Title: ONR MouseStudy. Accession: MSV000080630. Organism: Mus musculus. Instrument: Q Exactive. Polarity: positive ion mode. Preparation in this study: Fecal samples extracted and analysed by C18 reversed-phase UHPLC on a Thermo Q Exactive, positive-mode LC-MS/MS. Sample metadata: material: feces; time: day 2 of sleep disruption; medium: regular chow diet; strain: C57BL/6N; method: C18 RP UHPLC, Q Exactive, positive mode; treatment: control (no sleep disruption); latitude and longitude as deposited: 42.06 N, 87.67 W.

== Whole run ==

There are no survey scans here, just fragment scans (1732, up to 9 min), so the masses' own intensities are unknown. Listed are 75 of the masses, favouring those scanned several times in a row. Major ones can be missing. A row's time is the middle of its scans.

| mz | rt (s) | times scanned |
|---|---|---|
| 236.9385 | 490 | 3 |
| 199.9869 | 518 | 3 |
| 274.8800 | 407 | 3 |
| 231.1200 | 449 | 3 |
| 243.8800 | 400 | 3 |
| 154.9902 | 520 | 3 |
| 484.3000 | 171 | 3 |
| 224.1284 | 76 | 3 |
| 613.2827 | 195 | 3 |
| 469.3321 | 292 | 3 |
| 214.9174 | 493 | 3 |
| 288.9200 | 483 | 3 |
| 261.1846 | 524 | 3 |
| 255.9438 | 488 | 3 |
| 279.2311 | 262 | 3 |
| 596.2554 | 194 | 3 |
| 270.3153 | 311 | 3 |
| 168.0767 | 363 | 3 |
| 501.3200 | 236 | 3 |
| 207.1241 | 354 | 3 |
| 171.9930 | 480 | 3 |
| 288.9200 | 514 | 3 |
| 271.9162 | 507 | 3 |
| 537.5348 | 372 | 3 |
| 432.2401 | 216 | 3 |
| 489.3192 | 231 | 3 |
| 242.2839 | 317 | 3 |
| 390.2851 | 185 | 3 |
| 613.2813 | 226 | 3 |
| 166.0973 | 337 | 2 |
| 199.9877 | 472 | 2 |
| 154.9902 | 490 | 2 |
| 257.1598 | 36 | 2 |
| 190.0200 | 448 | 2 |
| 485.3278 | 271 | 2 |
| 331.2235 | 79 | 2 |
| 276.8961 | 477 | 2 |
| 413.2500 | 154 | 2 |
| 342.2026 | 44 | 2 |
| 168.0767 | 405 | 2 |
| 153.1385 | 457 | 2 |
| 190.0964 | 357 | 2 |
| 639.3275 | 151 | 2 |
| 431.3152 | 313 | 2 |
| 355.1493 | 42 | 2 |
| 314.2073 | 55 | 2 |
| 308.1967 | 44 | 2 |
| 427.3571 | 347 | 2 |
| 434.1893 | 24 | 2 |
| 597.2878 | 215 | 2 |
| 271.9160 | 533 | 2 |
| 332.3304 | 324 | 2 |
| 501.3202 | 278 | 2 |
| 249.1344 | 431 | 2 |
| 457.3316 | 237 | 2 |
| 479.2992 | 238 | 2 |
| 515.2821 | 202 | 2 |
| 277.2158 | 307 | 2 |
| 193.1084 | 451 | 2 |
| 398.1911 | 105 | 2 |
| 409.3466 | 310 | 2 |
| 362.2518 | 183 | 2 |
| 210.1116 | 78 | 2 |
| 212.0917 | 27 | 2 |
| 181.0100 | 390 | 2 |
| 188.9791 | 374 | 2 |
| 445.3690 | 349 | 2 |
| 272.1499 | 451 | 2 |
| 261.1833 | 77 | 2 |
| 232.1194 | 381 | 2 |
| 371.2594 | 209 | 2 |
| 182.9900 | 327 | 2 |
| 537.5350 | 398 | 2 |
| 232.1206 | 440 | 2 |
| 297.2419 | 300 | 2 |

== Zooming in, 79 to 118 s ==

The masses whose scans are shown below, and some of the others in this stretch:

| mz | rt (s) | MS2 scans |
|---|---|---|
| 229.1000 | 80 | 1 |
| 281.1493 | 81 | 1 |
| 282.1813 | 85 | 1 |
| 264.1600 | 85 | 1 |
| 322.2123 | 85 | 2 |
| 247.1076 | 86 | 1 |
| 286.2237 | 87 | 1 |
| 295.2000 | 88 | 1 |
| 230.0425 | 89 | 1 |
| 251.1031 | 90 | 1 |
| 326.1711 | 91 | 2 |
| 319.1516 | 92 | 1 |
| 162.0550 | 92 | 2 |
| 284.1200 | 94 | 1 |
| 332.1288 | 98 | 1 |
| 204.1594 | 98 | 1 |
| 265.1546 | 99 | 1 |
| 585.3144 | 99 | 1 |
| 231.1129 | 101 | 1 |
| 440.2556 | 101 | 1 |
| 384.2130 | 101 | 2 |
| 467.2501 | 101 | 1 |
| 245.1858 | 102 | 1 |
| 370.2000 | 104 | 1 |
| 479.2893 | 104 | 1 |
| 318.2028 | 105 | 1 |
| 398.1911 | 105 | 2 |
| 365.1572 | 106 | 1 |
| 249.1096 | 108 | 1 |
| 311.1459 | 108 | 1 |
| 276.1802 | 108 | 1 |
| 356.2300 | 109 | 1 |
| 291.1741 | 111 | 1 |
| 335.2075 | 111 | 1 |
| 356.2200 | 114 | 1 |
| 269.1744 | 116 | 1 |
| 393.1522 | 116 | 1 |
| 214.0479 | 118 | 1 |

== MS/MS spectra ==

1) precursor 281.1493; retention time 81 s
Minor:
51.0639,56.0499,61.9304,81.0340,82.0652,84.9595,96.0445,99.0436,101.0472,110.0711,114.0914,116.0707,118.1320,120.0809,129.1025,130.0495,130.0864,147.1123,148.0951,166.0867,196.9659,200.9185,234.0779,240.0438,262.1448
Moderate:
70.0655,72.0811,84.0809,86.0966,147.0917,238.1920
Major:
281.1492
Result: Composition C14H21N2O4+; not identified further.

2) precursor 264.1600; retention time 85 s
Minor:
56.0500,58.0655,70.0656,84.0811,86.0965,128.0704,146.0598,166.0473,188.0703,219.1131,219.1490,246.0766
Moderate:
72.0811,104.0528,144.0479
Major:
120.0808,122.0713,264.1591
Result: Tentative composition C15H22NO3+.

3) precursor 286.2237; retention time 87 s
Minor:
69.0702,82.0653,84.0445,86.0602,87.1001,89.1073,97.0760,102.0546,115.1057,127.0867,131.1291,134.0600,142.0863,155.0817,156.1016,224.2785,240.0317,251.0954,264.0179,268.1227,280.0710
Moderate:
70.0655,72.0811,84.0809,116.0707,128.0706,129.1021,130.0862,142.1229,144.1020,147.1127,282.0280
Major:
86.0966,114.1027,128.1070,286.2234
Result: Tentative composition C13H28N5O2+. Class: Carboxylic acids and derivatives.

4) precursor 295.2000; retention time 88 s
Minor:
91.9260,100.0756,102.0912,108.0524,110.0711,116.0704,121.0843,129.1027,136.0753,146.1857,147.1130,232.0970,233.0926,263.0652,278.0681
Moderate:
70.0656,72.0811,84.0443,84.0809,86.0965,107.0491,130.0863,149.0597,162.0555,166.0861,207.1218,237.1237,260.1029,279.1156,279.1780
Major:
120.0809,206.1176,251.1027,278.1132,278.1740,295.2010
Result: Precursor loses NH3 to 278.1740. By mass alone: 120.0809 C8H10N+, 86.0965 C5H12N+, 84.0809 C5H10N+, 84.0443 C4H6NO+, 70.0656 C4H8N+. Possible markers: 120.0809 (phenylalanine immonium), 86.0965 (leucine or isoleucine immonium), 84.0809 (lysine or pipecolate immonium).

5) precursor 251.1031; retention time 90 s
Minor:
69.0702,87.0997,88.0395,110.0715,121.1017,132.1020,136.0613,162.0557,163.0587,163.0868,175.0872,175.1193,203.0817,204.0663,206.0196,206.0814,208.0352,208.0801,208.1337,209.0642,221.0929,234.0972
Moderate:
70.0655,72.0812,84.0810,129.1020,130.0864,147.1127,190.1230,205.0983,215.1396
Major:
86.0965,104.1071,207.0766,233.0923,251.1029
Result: Precursor loses H2O to 233.0923, CH2O2 to 205.0983. Tentative composition C12H15N2O4+.

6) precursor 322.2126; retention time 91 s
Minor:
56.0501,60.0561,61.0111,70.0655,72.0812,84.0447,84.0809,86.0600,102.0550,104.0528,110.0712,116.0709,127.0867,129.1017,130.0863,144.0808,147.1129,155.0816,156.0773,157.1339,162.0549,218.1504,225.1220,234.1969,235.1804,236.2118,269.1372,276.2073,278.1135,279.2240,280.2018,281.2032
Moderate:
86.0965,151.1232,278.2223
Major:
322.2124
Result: Ion C17H28N3O3+, likely [M+H]+ of C17H27N3O3; structure open.

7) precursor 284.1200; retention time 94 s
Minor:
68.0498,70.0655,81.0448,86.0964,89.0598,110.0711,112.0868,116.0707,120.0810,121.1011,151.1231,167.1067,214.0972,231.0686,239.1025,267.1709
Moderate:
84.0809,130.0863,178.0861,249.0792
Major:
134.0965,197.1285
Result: By mass alone: 84.0809 C5H10N+, 70.0655 C4H8N+. Possible markers: 84.0809 (lysine or pipecolate immonium).

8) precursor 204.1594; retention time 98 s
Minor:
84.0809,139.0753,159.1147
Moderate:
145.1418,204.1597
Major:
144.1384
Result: Ion C10H22NO3+, likely [M+H]+ of C10H21NO3; structure open. Class: Carboxylic acids and derivatives.
Ranked candidates for C10H21NO3 [M+H]+:
- CCCCCC(CC(=O)O)NCCO (in silico): 16%
- 3-(6-hydroxyhexylamino)butanoic acid, CC(CC(=O)O)NCCCCCCO: 3%
- something else: 81%

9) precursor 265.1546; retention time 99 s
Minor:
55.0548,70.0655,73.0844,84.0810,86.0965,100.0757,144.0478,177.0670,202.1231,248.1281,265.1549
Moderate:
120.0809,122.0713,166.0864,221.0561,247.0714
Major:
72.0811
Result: Peaks explained: 166.0864 C9H12NO2+, 72.0811 C4H10N+. Tentative: Valylphenylalanine (C14H20N2O3, [M+H]+), C(c1ccccc1)C(NC(=O)C(N)C(C)C)C(=O)O, or a close isomer.

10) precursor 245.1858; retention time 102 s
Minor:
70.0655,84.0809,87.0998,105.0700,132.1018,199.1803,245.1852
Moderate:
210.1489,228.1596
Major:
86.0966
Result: Ion C12H25N2O3+, likely [M+H]+ of C12H24N2O3; structure open. Class: Carboxylic acids and derivatives.
Ranked candidates for C12H24N2O3 [M+H]+:
- H-Leu-Ile-OH, CCC(C)C(NC(=O)C(N)CC(C)C)C(=O)O: 7%
- Leucylleucine, CC(C)CC(N)C(=O)NC(CC(C)C)C(=O)O: 5%
- something else: 88%

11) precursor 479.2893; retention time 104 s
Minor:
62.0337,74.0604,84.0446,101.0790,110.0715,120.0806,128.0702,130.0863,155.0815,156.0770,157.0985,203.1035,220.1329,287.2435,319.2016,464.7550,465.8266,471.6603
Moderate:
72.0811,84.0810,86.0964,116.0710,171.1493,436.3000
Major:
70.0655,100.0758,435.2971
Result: By mass alone: 116.0710 C5H10NO2+, 86.0964 C5H12N+, 84.0810 C5H10N+, 72.0811 C4H10N+, 70.0655 C4H8N+. Possible markers: 86.0964 (leucine or isoleucine immonium), 84.0810 (lysine or pipecolate immonium), 70.0655 (proline immonium).

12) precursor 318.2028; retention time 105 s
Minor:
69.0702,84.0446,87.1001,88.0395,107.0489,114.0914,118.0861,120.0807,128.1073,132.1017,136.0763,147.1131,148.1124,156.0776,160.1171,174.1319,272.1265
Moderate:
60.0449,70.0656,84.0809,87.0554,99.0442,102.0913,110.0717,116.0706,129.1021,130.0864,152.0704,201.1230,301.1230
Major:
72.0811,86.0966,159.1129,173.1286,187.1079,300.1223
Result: Assigned product ions: 201.1230 C9H17N2O3+, 187.1079 C8H15N2O3+, 173.1286 C8H17N2O2+, 159.1129 C7H15N2O2+, 86.0966 C5H12N+, 72.0811 C4H10N+. Ion C14H28N3O5+, likely [M+H]+ of C14H27N3O5; structure open.
Ranked candidates for C14H27N3O5 [M+H]+:
- Ser-Val-Ile, CCC(C)C(NC(=O)C(NC(=O)C(N)CO)C(C)C)C(=O)O: 20%
- Ser-Val-Leu, CC(C)CC(NC(=O)C(NC(=O)C(N)CO)C(C)C)C(=O)O: 15%
- Ser-Leu-Val, CC(C)CC(NC(=O)C(N)CO)C(=O)NC(C(=O)O)C(C)C: 7%
- something else: 58%

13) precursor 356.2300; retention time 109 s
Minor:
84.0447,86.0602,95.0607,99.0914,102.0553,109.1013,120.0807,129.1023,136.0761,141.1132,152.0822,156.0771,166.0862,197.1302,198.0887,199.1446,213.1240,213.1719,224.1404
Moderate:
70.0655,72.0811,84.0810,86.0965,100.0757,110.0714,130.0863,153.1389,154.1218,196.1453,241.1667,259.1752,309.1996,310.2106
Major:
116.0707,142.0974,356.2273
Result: Ion C16H30N5O4+, likely [M+H]+ of C16H29N5O4; structure open. Class: Carboxylic acids and derivatives.
Ranked candidates for C16H29N5O4 [M+H]+:
- CC(C)C(NC(=O)CCCCN=C(N)N)C(=O)N1CCCC1C(=O)O (in silico): 13%
- something else: 87%

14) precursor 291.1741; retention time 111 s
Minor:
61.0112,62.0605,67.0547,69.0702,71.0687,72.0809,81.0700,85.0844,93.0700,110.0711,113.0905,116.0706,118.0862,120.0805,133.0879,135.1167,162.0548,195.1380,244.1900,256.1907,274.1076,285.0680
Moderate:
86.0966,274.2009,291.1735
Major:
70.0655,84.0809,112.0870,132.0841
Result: Ion C13H27N2O3S+, likely [M+H]+ of C13H26N2O3S; structure open.

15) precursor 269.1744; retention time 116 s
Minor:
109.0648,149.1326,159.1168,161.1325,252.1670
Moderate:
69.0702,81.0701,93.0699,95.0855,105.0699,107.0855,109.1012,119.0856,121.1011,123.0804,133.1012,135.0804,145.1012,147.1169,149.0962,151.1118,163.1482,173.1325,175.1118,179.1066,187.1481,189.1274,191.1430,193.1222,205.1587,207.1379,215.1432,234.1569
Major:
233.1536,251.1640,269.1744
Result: Level 3: related to the [M+H]+ ion of Verrucarol, CC1=CC2OC3CC(O)C(C)(C2(CO)CC1)C31CO1, with +H2 (+2.0157 Da). So [M+H]+ of C15H24O4. The link is tentative.

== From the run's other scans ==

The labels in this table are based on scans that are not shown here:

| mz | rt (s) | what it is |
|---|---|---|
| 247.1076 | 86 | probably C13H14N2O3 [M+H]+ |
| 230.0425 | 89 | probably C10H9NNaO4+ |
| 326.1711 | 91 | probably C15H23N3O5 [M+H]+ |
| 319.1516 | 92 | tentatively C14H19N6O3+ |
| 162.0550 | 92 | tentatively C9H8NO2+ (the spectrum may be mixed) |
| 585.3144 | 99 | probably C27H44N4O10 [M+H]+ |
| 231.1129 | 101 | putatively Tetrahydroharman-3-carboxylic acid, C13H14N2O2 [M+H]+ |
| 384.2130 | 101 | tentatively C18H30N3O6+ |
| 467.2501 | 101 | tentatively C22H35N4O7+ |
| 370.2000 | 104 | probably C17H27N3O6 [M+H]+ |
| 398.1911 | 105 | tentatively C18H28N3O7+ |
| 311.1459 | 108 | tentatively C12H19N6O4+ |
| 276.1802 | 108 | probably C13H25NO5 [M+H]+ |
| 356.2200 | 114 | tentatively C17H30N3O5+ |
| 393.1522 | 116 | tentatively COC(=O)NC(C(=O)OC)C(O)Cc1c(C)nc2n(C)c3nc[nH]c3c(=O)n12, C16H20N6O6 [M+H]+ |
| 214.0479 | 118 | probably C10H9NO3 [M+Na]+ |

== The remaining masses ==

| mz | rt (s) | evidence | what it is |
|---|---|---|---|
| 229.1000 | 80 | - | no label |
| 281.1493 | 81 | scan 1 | C14H21N2O4+ |
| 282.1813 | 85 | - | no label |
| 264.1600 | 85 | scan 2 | tentatively C15H22NO3+ |
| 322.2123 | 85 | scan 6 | probably C17H27N3O3 [M+H]+ |
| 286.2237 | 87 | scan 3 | tentatively C13H28N5O2+ |
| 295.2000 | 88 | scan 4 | no label |
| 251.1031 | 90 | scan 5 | tentatively C12H15N2O4+ |
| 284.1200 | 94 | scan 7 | no label |
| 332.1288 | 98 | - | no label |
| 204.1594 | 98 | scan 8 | probably C10H21NO3 [M+H]+ |
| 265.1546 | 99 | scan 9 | tentatively Valylphenylalanine or an isomer, C14H20N2O3 [M+H]+ |
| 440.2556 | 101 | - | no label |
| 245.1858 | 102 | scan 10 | probably C12H24N2O3 [M+H]+ |
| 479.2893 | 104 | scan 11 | no label |
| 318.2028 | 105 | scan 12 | probably C14H27N3O5 [M+H]+ |
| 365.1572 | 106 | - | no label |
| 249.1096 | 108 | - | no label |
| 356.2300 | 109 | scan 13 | probably C16H29N5O4 [M+H]+ |
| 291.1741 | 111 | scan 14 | probably C13H26N2O3S [M+H]+ |
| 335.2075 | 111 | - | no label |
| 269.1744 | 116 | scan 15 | probably C15H24O4 [M+H]+ |